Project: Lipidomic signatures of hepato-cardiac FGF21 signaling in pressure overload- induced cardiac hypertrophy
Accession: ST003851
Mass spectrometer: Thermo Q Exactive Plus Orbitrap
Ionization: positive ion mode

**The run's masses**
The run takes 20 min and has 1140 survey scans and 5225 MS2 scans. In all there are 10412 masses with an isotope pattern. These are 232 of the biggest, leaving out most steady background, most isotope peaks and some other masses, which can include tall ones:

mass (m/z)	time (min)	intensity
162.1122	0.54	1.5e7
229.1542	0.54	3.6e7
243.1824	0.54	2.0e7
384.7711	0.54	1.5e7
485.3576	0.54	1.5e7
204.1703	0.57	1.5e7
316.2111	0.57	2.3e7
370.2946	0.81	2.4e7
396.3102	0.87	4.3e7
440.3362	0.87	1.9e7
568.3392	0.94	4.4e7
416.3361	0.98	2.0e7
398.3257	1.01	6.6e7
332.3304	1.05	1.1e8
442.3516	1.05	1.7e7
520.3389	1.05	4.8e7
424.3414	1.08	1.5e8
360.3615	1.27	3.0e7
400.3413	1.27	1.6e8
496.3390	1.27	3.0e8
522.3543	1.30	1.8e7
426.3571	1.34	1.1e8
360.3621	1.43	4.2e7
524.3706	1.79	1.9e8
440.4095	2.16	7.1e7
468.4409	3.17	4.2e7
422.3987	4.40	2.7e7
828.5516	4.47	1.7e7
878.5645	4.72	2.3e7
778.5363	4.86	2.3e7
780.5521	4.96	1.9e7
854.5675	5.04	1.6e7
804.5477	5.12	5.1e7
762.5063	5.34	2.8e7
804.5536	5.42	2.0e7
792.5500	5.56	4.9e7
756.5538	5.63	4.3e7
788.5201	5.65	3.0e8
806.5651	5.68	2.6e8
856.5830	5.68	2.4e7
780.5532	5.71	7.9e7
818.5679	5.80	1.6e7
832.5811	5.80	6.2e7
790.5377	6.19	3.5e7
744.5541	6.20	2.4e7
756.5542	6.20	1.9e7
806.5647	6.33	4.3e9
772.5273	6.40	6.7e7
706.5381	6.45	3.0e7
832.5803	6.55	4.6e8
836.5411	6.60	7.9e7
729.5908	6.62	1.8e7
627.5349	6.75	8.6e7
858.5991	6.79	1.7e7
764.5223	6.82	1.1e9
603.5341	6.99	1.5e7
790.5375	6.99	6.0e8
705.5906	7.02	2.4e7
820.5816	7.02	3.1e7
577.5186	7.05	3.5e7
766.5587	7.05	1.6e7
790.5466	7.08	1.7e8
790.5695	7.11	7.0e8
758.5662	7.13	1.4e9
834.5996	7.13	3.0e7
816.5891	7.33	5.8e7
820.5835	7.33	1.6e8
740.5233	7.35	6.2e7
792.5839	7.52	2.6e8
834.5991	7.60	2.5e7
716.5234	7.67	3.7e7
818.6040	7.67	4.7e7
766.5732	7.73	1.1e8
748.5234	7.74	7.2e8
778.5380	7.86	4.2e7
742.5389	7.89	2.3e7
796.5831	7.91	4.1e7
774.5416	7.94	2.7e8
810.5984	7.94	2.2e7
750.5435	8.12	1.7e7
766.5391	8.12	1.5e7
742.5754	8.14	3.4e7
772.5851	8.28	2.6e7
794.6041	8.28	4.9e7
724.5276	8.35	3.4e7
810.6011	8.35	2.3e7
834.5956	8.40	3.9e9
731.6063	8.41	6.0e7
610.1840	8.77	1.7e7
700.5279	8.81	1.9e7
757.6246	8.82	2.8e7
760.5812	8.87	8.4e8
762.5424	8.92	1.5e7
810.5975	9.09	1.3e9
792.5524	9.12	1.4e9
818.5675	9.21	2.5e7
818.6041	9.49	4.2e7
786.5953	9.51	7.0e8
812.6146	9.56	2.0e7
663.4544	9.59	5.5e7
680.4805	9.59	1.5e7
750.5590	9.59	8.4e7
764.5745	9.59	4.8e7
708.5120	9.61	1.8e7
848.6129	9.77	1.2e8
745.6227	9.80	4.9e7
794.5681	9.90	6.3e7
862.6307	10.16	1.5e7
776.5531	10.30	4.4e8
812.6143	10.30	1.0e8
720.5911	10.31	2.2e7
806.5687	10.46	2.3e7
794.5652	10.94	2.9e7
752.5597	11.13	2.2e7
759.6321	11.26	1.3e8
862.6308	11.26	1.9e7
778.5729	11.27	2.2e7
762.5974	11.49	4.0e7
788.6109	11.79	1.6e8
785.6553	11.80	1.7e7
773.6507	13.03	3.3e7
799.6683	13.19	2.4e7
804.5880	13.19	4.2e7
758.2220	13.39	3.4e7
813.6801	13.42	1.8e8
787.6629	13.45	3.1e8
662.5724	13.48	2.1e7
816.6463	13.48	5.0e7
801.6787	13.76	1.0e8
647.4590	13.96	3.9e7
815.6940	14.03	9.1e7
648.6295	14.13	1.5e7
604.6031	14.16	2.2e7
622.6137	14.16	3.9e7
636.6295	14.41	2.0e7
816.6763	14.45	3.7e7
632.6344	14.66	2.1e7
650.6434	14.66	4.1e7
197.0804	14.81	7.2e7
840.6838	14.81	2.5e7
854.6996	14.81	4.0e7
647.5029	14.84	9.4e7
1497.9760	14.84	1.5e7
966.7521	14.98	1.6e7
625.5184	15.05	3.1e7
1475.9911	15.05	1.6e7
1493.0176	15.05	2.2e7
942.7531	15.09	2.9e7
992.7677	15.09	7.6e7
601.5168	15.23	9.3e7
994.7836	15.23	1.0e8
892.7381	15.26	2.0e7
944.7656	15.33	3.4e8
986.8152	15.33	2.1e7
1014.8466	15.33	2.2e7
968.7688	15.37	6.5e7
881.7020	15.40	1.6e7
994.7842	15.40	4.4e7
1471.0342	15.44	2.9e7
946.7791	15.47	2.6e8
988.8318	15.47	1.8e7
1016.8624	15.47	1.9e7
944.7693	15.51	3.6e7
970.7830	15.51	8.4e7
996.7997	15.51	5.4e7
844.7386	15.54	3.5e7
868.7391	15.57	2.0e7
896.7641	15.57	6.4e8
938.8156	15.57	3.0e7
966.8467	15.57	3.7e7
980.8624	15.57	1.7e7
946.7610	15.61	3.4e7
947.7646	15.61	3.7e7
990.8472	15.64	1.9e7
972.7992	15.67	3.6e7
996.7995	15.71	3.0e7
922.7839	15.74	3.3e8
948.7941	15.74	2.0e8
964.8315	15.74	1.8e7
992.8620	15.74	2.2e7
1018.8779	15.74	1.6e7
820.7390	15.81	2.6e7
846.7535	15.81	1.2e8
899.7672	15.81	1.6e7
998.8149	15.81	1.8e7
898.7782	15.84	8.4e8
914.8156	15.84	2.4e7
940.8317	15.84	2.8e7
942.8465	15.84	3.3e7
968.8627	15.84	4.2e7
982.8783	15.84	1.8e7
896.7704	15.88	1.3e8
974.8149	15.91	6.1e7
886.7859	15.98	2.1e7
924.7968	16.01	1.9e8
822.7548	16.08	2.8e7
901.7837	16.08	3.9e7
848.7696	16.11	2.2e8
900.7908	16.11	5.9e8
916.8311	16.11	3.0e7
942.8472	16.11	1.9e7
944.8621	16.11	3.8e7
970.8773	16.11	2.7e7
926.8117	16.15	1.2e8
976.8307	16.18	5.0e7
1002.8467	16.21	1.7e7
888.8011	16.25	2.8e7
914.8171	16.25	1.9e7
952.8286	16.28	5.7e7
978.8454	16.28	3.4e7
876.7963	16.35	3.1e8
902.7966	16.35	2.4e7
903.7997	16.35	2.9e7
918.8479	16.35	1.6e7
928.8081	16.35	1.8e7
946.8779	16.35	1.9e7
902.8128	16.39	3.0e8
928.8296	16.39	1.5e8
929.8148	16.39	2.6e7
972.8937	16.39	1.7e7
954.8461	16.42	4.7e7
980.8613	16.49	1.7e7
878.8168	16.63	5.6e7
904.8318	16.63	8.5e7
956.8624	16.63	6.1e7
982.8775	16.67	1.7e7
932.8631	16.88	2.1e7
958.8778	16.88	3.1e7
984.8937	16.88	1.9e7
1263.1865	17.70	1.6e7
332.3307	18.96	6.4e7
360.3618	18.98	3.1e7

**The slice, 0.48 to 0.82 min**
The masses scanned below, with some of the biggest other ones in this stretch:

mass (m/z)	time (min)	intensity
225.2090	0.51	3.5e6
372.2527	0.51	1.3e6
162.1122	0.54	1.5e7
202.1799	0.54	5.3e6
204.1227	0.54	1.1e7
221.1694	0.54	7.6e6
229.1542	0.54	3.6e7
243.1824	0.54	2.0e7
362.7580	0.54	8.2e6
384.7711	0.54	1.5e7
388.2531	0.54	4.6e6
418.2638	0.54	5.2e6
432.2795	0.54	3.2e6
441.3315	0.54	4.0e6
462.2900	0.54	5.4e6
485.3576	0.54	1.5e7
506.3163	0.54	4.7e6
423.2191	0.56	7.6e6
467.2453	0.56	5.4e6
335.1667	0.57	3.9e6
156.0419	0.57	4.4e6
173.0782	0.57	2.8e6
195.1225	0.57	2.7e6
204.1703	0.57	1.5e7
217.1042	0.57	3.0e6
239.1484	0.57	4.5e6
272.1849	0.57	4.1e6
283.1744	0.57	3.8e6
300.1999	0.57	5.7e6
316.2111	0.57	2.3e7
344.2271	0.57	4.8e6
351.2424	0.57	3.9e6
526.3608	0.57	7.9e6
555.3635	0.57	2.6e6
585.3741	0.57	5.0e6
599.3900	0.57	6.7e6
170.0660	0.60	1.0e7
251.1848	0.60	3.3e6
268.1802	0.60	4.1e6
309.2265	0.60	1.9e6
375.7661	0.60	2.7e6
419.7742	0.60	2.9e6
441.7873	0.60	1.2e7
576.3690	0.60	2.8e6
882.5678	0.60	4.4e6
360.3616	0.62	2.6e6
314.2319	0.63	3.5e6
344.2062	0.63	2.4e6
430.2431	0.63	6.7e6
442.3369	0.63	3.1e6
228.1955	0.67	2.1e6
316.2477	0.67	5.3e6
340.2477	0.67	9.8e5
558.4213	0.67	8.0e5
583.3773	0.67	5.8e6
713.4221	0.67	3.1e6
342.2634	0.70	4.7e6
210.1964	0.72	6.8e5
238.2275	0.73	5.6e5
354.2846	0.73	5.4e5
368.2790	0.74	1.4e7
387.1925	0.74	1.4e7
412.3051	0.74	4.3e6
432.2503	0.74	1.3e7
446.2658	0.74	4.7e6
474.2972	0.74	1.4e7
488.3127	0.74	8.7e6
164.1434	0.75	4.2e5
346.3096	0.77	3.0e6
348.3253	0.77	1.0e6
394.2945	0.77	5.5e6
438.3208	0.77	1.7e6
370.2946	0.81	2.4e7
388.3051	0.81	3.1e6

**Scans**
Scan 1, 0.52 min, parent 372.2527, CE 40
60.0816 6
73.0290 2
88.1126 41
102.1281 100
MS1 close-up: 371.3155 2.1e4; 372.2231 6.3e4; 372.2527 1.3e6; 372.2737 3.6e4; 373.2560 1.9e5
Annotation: Level 4: C23H33NO3 | [M+H]+.
Annotated peaks:
- m/z 102.1281 C6H16N+
- m/z 88.1126 C5H14N+
- m/z 60.0816 C3H10N+

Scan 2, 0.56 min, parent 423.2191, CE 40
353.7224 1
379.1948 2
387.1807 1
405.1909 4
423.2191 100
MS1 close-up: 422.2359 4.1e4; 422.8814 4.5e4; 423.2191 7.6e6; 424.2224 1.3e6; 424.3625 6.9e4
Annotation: Ion formula C17H36NaO10+; adduct and structure open. Another ion of the same compound would help confirm this.

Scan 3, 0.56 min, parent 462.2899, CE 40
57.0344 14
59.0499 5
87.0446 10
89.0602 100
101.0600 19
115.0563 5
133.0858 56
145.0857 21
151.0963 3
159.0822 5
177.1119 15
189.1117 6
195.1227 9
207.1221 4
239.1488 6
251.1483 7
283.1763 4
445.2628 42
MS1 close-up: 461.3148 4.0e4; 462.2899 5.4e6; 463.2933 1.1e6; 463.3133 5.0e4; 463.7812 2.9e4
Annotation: C19H44NO11+; most likely C19H40O11 as [M+NH4]+. No structure assigned. Class: Glycerolipids.
Ranked candidates for C19H40O11 [M+NH4]+:
- OCCOCCOCCOCCOCC(O)COCCOCCOCCOCCO (in silico) (0.06)
- OCCOCCOCCOCCOCCOCC(O)COCCOCCOCCO (in silico) (0.05)
- other (0.89)
Annotated peaks:
- m/z 283.1763 C12H27O7+
- m/z 251.1483 C11H23O6+
- m/z 239.1488 C10H23O6+
- m/z 195.1227 C8H19O5+
- m/z 189.1117 C9H17O4+
- m/z 177.1119 C8H17O4+
- m/z 145.0857 C7H13O3+
- m/z 133.0858 C6H13O3+
- m/z 101.0600 C5H9O2+
- m/z 89.0602 C4H9O2+
- m/z 87.0446 C4H7O2+
- m/z 59.0499 C3H7O+
- m/z 57.0344 C3H5O+

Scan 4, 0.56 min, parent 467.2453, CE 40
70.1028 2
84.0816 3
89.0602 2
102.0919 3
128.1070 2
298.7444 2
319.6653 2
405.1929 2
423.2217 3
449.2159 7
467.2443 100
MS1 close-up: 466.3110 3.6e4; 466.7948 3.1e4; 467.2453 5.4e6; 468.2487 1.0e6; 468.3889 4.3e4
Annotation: Low-mass fragments fit 102.0919 C5H12NO+, 89.0602 C4H9O2+, 84.0816 C5H10N+. Possible markers: 89.0602 (polyethylene glycol unit), 84.0816 (lysine or pipecolate immonium).

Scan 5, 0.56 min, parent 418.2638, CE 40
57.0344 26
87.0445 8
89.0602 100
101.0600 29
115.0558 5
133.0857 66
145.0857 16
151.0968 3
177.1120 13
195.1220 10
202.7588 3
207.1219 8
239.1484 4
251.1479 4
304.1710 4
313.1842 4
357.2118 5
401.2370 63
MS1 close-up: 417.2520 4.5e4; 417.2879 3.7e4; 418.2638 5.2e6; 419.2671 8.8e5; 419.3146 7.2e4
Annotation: C17H40NO10+; most likely C17H36O10 as [M+NH4]+. No structure assigned.
Ranked candidates for C17H36O10 [M+NH4]+:
- OCCOCCOCCOCCOCCOCC(O)COCCOCCO (in silico) (0.08)
- OCCOCCOCCOCCOCC(O)COCCOCCOCCO (in silico) (0.07)
- other (0.85)
Annotated peaks:
- m/z 401.2370 C17H37O10+ (NH3 lost)
- m/z 357.2118 C15H33O9+ (C2H7NO lost)
- m/z 239.1484 C10H23O6+
- m/z 177.1120 C8H17O4+
- m/z 145.0857 C7H13O3+
- m/z 133.0857 C6H13O3+
- m/z 101.0600 C5H9O2+
- m/z 89.0602 C4H9O2+
- m/z 87.0445 C4H7O2+
- m/z 57.0344 C3H5O+

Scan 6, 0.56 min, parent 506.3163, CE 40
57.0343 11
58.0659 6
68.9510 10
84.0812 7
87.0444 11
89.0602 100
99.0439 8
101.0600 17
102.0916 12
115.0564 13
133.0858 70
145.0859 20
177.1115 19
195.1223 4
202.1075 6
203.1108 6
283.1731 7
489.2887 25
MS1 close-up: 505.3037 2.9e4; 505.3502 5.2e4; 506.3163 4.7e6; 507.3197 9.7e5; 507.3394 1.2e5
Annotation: C21H48NO12+; most likely C21H44O12 as [M+NH4]+. No structure assigned.
Ranked candidates for C21H44O12 [M+NH4]+:
- OCCOCCOCCOCCOCCOCC(O)COCCOCCOCCOCCO (in silico) (0.06)
- OCCOCCOCCOCCOCCOCCOCC(O)COCCOCCOCCO (in silico) (0.06)
- other (0.88)
Annotated peaks:
- m/z 202.1075 C9H16NO4+
- m/z 195.1223 C8H19O5+
- m/z 145.0859 C7H13O3+
- m/z 133.0858 C6H13O3+
- m/z 101.0600 C5H9O2+
- m/z 99.0439 C5H7O2+
- m/z 89.0602 C4H9O2+
- m/z 87.0444 C4H7O2+
- m/z 57.0343 C3H5O+

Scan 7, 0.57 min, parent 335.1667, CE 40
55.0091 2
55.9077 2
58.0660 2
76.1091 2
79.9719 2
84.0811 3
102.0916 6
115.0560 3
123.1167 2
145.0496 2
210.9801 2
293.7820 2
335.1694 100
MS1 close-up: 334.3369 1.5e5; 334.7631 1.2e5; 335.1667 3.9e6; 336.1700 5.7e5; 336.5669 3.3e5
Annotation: Low-mass fragments fit 123.1167 C9H15+, 84.0811 C5H10N+, 58.0660 C3H8N+. Possible markers: 84.0811 (lysine or pipecolate immonium).

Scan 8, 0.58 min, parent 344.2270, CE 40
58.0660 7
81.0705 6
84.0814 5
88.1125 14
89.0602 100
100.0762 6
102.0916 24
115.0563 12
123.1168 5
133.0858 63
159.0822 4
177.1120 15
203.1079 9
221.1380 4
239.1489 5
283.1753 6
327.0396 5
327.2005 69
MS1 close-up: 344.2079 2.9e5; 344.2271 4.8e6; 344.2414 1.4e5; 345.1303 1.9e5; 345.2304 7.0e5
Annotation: Ion formula C14H34NO8+; adduct and structure open.
Annotated peaks:
- m/z 327.2005 C14H31O8+ (NH3 lost)
- m/z 283.1753 C12H27O7+ (C2H7NO lost)
- m/z 239.1489 C10H23O6+
- m/z 177.1120 C8H17O4+
- m/z 133.0858 C6H13O3+
- m/z 123.1168 C9H15+
- m/z 89.0602 C4H9O2+
- m/z 81.0705 C6H9+

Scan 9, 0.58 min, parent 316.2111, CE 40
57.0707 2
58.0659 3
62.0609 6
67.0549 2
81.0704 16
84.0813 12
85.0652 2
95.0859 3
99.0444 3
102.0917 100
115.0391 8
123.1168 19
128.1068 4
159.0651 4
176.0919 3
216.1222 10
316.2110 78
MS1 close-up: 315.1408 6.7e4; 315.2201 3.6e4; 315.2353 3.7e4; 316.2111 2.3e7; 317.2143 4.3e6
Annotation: C16H30NO5+; most likely C16H29NO5 as [M+H]+. No structure assigned. Class: Fatty Acyls.
Ranked candidates for C16H29NO5 [M+H]+:
- COC(=O)CCC(=O)OCCN1C(C)(C)CC(O)CC1(C)C (0.11)
- CC1(C)CC(OC(=O)CCCC(=O)O)CC(C)(C)N1CCO (in silico) (0.03)
- COC(=O)CCC(=O)OC1CC(C)(C)N(CCO)C(C)(C)C1 (in silico) (0.03)
- other (0.83)
Annotated peaks:
- m/z 316.2110 precursor
- m/z 159.0651 C7H11O4+
- m/z 123.1168 C9H15+
- m/z 115.0391 C5H7O3+
- m/z 102.0917 C5H12NO+
- m/z 84.0813 C5H10N+
- m/z 81.0704 C6H9+
- m/z 62.0609 C2H8NO+

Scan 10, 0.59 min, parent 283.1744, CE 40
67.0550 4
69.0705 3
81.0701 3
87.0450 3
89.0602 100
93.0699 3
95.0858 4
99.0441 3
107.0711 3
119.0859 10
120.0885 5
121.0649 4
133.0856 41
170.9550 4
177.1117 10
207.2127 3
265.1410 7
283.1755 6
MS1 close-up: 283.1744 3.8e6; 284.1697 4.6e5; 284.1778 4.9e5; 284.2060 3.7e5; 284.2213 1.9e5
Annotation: Likely Hexaethylene glycol, OCCOCCOCCOCCOCCOCCO (C12H26O7, [M+H]+).
Ranked candidates for C12H26O7 [M+H]+:
- Hexaethylene glycol, OCCOCCOCCOCCOCCOCCO (0.80)
- other (0.20)
Annotated peaks:
- m/z 283.1755 precursor
- m/z 177.1117 C8H17O4+
- m/z 133.0856 C6H13O3+
- m/z 119.0859 C9H11+
- m/z 95.0858 C7H11+
- m/z 89.0602 C4H9O2+

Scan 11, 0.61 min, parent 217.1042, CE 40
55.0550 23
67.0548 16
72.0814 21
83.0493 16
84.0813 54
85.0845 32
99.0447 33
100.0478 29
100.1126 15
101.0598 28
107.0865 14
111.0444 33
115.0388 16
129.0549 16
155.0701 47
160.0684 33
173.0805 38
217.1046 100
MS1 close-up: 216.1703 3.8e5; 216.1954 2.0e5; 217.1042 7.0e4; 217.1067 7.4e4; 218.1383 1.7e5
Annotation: Low-mass fragments fit 107.0865 C8H11+, 67.0548 C5H7+, 55.0550 C4H7+. The spectrum may be mixed.

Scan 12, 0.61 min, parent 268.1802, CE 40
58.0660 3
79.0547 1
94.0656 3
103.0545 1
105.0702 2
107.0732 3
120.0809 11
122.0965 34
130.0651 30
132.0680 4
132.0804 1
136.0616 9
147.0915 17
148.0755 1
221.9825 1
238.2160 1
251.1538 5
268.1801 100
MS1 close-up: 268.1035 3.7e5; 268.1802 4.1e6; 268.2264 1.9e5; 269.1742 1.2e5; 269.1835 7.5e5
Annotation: C17H22N3+; most likely C17H21N3 as [M+H]+. No structure assigned.
Annotated peaks:
- m/z 268.1801 precursor
- m/z 251.1538 C17H19N2+ (NH3 lost)
- m/z 147.0915 C9H11N2+
- m/z 130.0651 C9H8N+
- m/z 122.0965 C8H12N+
- m/z 120.0809 C8H10N+
- m/z 107.0732 C7H9N+•
- m/z 105.0702 C8H9+
- m/z 94.0656 C6H8N+
- m/z 58.0660 C3H8N+

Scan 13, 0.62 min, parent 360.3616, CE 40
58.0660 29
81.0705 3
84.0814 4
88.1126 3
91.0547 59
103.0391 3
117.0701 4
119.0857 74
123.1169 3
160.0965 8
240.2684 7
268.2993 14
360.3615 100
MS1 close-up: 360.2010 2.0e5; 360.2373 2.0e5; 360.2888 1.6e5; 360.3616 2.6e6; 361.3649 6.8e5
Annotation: C25H46N+; most likely C25H46N as [M]+. No structure assigned.
Ranked candidates for C25H46N [M]+:
- (4-ethylphenyl)methyl-dimethyl-tetradecylazanium, CCCCCCCCCCCCCC[N+](C)(C)Cc1ccc(CC)cc1 (0.49)
- Cetalkonium, CCCCCCCCCCCCCCCC[N+](C)(C)Cc1ccccc1 (0.13)
- other (0.38)
Annotated peaks:
- m/z 360.3615 precursor
- m/z 268.2993 C18H38N+ (C7H8 lost)
- m/z 240.2684 C16H34N+
- m/z 119.0857 C9H11+
- m/z 117.0701 C9H9+
- m/z 91.0547 C7H7+
- m/z 88.1126 C5H14N+
- m/z 84.0814 C5H10N+
- m/z 58.0660 C3H8N+

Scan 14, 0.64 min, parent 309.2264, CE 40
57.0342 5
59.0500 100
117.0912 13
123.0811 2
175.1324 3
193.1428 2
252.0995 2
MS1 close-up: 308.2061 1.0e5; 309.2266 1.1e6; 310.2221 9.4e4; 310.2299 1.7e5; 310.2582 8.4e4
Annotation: C15H33O6+; most likely C15H32O6 as [M+H]+. No structure assigned.
Ranked candidates for C15H32O6 [M+H]+:
- PPG (5), CC(O)COC(C)COC(C)COC(C)COC(C)CO (0.28)
- CC(O)COCC(C)OC(C)COCC(C)OC(C)CO (0.08)
- CC(O)COC(C)COCC(C)OCC(C)OCC(C)O (0.04)
- OCCCOCCCOCCCOCCCOCCCO (0.03)
- other (0.57)
Annotated peaks:
- m/z 117.0912 C6H13O2+
- m/z 59.0500 C3H7O+
- m/z 57.0342 C3H5O+

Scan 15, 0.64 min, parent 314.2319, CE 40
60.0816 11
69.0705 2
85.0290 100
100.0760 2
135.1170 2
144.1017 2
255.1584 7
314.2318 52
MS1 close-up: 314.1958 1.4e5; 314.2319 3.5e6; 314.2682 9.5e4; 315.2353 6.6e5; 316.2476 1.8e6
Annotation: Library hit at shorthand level: CAR 10:1 | C17H32NO4 | [M]+.
Annotated peaks:
- m/z 314.2318 precursor
- m/z 255.1584 C14H23O4+ (C3H9N lost)
- m/z 135.1170 C10H15+
- m/z 85.0290 C4H5O2+
- m/z 60.0816 C3H10N+

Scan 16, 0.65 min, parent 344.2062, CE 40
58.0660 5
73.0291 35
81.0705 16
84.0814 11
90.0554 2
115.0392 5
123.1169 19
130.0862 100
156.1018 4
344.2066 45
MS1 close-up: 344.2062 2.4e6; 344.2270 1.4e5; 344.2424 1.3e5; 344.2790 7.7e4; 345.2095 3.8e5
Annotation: Ion formula C17H30NO6+; adduct and structure open.
Annotated peaks:
- m/z 344.2066 precursor
- m/z 130.0862 C6H12NO2+
- m/z 123.1169 C9H15+
- m/z 115.0392 C5H7O3+
- m/z 84.0814 C5H10N+
- m/z 81.0705 C6H9+
- m/z 73.0291 C3H5O2+
- m/z 58.0660 C3H8N+

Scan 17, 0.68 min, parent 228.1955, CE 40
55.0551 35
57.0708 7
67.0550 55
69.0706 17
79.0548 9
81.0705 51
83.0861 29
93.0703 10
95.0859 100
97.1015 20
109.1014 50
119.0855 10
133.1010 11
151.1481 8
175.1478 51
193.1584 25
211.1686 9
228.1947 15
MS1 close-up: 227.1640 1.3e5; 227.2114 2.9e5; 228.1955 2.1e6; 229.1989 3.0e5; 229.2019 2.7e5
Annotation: Ion formula C13H26NO2+; adduct and structure open.
Annotated peaks:
- m/z 228.1947 precursor
- m/z 193.1584 C13H21O+ (H2O + NH3 lost)
- m/z 175.1478 C13H19+ (2 H2O + NH3 lost)
- m/z 151.1481 C11H19+ (C2H7NO2 lost)
- m/z 133.1010 C10H13+
- m/z 119.0855 C9H11+
- m/z 109.1014 C8H13+
- m/z 97.1015 C7H13+
- m/z 95.0859 C7H11+
- m/z 93.0703 C7H9+
- m/z 83.0861 C6H11+
- m/z 81.0705 C6H9+
- m/z 79.0548 C6H7+
- m/z 69.0706 C5H9+
- m/z 67.0550 C5H7+
- m/z 57.0708 C4H9+
- m/z 55.0551 C4H7+

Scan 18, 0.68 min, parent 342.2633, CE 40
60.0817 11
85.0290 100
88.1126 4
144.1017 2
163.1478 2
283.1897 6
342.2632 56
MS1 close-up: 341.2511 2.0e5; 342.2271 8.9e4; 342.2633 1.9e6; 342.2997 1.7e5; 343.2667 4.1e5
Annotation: acylcarnitine; CAR 12:1; C19H35NO4; [M+H]+.
Annotated peaks:
- m/z 342.2632 precursor
- m/z 283.1897 C16H27O4+ (C3H9N lost)
- m/z 85.0290 C4H5O2+
- m/z 60.0817 C3H10N+

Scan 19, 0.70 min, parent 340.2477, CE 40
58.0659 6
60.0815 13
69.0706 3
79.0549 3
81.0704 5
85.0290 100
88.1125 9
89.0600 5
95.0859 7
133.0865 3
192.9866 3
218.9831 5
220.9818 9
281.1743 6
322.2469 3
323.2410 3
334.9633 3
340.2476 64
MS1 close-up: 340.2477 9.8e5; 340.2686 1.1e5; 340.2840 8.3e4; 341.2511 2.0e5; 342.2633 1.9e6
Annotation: CAR 12:2, C19H33NO4, [M+H]+; acylcarnitine by its class-specific fragments.
Annotated peaks:
- m/z 340.2476 precursor
- m/z 281.1743 C16H25O4+ (C3H9N lost)
- m/z 95.0859 C7H11+
- m/z 88.1125 C5H14N+
- m/z 85.0290 C4H5O2+
- m/z 81.0704 C6H9+
- m/z 60.0815 C3H10N+
- m/z 58.0659 C3H8N+

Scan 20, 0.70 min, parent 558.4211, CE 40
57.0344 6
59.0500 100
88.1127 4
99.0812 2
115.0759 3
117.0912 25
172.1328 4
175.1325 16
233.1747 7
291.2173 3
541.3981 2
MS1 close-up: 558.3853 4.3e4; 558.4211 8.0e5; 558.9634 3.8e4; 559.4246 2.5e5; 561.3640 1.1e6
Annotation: [M+NH4]+ of C27H56O10: PPG (9), CC(O)COC(C)COC(C)COC(C)COC(C)COC(C)COC(C)COC(C)COC(C)CO.
Ranked candidates for C27H56O10 [M+NH4]+:
- PPG (9), CC(O)COC(C)COC(C)COC(C)COC(C)COC(C)COC(C)COC(C)COC(C)CO (0.96)
- other (0.04)
Annotated peaks:
- m/z 233.1747 C12H25O4+
- m/z 175.1325 C9H19O3+
- m/z 117.0912 C6H13O2+
- m/z 59.0500 C3H7O+
- m/z 57.0344 C3H5O+

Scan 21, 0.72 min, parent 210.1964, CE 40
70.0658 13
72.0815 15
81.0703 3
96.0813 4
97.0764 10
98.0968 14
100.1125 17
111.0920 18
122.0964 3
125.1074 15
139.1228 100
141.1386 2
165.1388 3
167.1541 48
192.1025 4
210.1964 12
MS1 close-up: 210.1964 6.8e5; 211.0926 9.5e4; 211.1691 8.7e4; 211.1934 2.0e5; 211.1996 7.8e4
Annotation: Ion formula C12H24N3+; adduct and structure open.
Annotated peaks:
- m/z 210.1964 precursor
- m/z 167.1541 C10H19N2+ (C2H5N lost)
- m/z 139.1228 C8H15N2+ (C4H9N lost)
- m/z 125.1074 C7H13N2+ (C5H11N lost)
- m/z 111.0920 C6H11N2+ (C6H13N lost)
- m/z 100.1125 C6H14N+
- m/z 98.0968 C6H12N+
- m/z 97.0764 C5H9N2+
- m/z 72.0815 C4H10N+
- m/z 70.0658 C4H8N+

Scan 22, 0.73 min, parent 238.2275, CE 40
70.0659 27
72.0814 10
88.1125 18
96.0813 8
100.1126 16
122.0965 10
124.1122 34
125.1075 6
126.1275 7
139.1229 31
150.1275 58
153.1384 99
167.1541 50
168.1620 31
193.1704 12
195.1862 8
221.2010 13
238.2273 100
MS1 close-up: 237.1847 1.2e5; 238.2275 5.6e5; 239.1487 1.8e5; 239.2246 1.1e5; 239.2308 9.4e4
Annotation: Ion formula C14H28N3+; adduct and structure open.
Annotated peaks:
- m/z 238.2273 precursor
- m/z 221.2010 C14H25N2+ (NH3 lost)
- m/z 195.1862 C12H23N2+ (C2H5N lost)
- m/z 193.1704 C12H21N2+ (C2H7N lost)
- m/z 167.1541 C10H19N2+ (C4H9N lost)
- m/z 153.1384 C9H17N2+ (C5H11N lost)
- m/z 150.1275 C10H16N+ (C4H12N2 lost)
- m/z 139.1229 C8H15N2+ (C6H13N lost)
- m/z 126.1275 C8H16N+
- m/z 125.1075 C7H13N2+
- m/z 124.1122 C8H14N+
- m/z 122.0965 C8H12N+
- m/z 100.1126 C6H14N+
- m/z 96.0813 C6H10N+
- m/z 88.1125 C5H14N+
- m/z 72.0814 C4H10N+
- m/z 70.0659 C4H8N+

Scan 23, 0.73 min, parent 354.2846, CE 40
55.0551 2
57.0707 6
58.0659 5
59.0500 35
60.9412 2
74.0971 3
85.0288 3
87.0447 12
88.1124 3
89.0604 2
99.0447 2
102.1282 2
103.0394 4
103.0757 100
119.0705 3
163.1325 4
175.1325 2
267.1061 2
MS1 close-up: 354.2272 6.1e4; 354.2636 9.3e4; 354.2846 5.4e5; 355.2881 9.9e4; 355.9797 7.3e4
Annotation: C17H40NO6+; most likely C17H36O6 as [M+NH4]+. No structure assigned. Class: Organooxygen compounds.
Ranked candidates for C17H36O6 [M+NH4]+:
- CCCCOCCOCCOCOCCOCCOCCCC (0.28)
- other (0.72)
Annotated peaks:
- m/z 163.1325 C8H19O3+
- m/z 103.0757 C5H11O2+
- m/z 103.0394 C4H7O3+
- m/z 87.0447 C4H7O2+
- m/z 59.0500 C3H7O+
- m/z 57.0707 C4H9+

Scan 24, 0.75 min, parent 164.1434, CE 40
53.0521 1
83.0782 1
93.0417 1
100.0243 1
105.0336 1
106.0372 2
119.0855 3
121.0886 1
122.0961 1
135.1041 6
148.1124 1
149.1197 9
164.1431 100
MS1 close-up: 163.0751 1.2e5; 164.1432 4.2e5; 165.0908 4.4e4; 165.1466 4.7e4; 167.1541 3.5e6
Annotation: C11H18N+; most likely C11H17N as [M+H]+. No structure assigned.
Annotated peaks:
- m/z 164.1431 precursor
- m/z 149.1197 C10H15N+•
- m/z 148.1124 C10H14N+ (CH4 lost)
- m/z 135.1041 C9H13N+•
- m/z 122.0961 C8H12N+ (C3H6 lost)
- m/z 121.0886 C8H11N+•
- m/z 119.0855 C9H11+ (C2H7N lost)

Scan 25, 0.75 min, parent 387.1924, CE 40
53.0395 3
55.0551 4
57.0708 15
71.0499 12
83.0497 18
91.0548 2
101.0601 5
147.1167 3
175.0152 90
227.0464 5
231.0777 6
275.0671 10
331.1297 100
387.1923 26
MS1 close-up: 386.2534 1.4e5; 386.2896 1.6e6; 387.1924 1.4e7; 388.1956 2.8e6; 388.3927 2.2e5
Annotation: Ion formula C21H32KO4+; adduct and structure open. Another ion of the same compound would help confirm this.
Annotated peaks:
- m/z 387.1923 precursor
- m/z 331.1297 C17H24KO4+ (C4H8 lost)
- m/z 231.0777 C12H16KO2+
- m/z 227.0464 C12H12KO2+
- m/z 175.0152 C8H8KO2+
- m/z 101.0601 C5H9O2+
- m/z 83.0497 C5H7O+
- m/z 71.0499 C4H7O+
- m/z 57.0708 C4H9+
- m/z 55.0551 C4H7+

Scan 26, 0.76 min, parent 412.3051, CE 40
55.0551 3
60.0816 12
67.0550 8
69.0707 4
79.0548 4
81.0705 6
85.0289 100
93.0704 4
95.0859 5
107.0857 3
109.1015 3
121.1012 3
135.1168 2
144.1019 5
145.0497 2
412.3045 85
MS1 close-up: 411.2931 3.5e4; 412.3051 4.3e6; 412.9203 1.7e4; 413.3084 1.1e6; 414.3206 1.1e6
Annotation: acylcarnitine; CAR 16:2;O; C23H41NO5; [M+H]+.
Annotated peaks:
- m/z 412.3045 precursor
- m/z 144.1019 C7H14NO2+
- m/z 95.0859 C7H11+
- m/z 93.0704 C7H9+
- m/z 85.0289 C4H5O2+
- m/z 81.0705 C6H9+
- m/z 67.0550 C5H7+
- m/z 60.0816 C3H10N+

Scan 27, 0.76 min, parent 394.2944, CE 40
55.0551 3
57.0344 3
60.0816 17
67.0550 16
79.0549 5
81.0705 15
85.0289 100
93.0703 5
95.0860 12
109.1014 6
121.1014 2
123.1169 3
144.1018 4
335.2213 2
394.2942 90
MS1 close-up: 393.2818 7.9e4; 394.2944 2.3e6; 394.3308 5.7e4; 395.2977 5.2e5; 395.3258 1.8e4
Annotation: [M+H]+ of CAR 16:3, C23H39NO4 (rule-based lipid annotation).
Annotated peaks:
- m/z 394.2942 precursor
- m/z 109.1014 C8H13+
- m/z 95.0860 C7H11+
- m/z 93.0703 C7H9+
- m/z 85.0289 C4H5O2+
- m/z 81.0705 C6H9+
- m/z 79.0549 C6H7+
- m/z 67.0550 C5H7+
- m/z 60.0816 C3H10N+

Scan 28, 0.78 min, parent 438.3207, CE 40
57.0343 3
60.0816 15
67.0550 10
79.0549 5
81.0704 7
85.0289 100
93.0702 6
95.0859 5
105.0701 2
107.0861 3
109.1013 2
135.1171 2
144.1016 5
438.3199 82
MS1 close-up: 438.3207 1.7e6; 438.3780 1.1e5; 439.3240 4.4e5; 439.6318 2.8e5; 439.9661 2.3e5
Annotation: Fragments are those of a acylcarnitine. Mass fits CAR 18:3;O, C25H43NO5, as [M+H]+.
Annotated peaks:
- m/z 438.3199 precursor
- m/z 144.1016 C7H14NO2+
- m/z 95.0859 C7H11+
- m/z 93.0702 C7H9+
- m/z 85.0289 C4H5O2+
- m/z 81.0704 C6H9+
- m/z 79.0549 C6H7+
- m/z 67.0550 C5H7+
- m/z 60.0816 C3H10N+

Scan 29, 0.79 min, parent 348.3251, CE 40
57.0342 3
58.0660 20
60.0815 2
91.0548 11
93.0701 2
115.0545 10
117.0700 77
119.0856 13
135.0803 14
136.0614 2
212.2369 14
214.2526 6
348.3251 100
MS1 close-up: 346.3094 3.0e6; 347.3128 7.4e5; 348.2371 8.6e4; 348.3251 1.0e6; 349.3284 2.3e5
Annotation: Ion formula C23H42NO+; adduct and structure open.
Annotated peaks:
- m/z 348.3251 precursor
- m/z 214.2526 C14H32N+
- m/z 212.2369 C14H30N+
- m/z 135.0803 C9H11O+
- m/z 119.0856 C9H11+
- m/z 117.0700 C9H9+
- m/z 115.0545 C9H7+
- m/z 91.0548 C7H7+
- m/z 58.0660 C3H8N+

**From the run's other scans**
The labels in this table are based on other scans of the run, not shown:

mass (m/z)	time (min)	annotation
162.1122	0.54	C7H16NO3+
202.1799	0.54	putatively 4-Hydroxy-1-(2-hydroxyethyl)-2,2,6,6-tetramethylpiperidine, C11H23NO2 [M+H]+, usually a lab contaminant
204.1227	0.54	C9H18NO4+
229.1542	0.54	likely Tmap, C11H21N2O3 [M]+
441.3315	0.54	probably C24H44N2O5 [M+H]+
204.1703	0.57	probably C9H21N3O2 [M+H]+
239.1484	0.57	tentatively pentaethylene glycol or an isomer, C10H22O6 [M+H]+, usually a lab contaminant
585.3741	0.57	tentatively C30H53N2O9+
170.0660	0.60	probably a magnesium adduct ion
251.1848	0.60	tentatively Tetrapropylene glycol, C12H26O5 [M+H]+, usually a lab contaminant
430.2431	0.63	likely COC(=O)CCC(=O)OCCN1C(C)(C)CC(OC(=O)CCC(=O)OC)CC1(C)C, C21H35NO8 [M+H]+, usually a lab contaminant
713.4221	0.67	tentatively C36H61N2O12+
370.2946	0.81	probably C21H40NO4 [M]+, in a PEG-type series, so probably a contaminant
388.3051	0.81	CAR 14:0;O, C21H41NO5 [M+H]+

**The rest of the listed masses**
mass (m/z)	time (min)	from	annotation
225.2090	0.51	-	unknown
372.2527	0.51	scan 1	probably C23H33NO3 [M+H]+
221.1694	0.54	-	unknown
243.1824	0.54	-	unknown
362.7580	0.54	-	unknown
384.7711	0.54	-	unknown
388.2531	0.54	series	likely a PEG-type polymer or detergent, one of a series with steps of C2H4O
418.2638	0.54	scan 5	probably C17H36O10 [M+NH4]+, in a PEG-type series, so probably a contaminant
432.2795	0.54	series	likely a PEG-type polymer or detergent, one of a series with steps of C2H4O
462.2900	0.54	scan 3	probably C19H40O11 [M+NH4]+, in a PEG-type series, so probably a contaminant
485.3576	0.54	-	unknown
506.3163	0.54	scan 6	probably C21H44O12 [M+NH4]+, in a PEG-type series, so probably a contaminant
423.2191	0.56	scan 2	probably C17H36NaO10+
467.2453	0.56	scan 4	unknown
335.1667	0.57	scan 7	unknown
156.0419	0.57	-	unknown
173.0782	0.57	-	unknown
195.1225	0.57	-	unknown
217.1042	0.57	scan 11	unknown
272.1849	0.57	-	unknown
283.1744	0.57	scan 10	likely Hexaethylene glycol, C12H26O7 [M+H]+, usually a lab contaminant
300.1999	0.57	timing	probably [M+NH4]+ of the molecule that gives 283.1744 (likely Hexaethylene glycol), usually a lab contaminant
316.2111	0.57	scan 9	probably C16H29NO5 [M+H]+
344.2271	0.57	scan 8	C14H34NO8+, in a PEG-type series, so probably a contaminant
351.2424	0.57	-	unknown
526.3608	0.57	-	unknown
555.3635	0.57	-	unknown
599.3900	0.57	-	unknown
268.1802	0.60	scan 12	probably C17H21N3 [M+H]+
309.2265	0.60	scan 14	probably C15H32O6 [M+H]+
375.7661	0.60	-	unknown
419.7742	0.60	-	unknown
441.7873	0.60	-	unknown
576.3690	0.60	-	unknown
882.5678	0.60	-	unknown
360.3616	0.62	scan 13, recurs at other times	probably C25H46N [M]+ (perhaps background, or a peak's tail)
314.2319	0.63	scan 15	putatively CAR 10:1, C17H32NO4 [M]+
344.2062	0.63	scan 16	C17H30NO6+
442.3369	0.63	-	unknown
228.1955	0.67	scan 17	C13H26NO2+
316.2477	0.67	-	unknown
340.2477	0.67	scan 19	CAR 12:2, C19H33NO4 [M+H]+
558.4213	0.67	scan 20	PPG (9), C27H56O10 [M+NH4]+, usually a lab contaminant
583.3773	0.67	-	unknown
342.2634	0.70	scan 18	CAR 12:1, C19H35NO4 [M+H]+
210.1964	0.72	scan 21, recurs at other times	C12H24N3+ (perhaps background, or a peak's tail)
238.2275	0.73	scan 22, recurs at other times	C14H28N3+ (perhaps background, or a peak's tail)
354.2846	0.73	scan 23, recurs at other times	probably C17H36O6 [M+NH4]+ (perhaps background, or a peak's tail)
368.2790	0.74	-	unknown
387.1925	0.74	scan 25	probably C21H32KO4+
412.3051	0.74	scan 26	CAR 16:2;O, C23H41NO5 [M+H]+
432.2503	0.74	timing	probably [M+K]+ of the molecule that gives 394.2945 (CAR 16:3)
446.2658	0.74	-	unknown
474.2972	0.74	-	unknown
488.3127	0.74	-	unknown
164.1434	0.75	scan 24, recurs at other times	probably C11H17N [M+H]+ (perhaps background, or a peak's tail)
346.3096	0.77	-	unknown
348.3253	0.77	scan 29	C23H42NO+
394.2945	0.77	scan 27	CAR 16:3, C23H39NO4 [M+H]+
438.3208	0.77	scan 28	CAR 18:3;O, C25H43NO5 [M+H]+

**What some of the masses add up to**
- At 0.57 min, 2 masses probably come from one molecule, likely Hexaethylene glycol (C12H26O7), usually a lab contaminant: 283.1744 [M+H]+ and 300.1999 [M+NH4]+.
- At 0.77 min, 2 masses probably come from one molecule, CAR 16:3 (C23H39NO4): 394.2945 [M+H]+ and 432.2503 [M+K]+.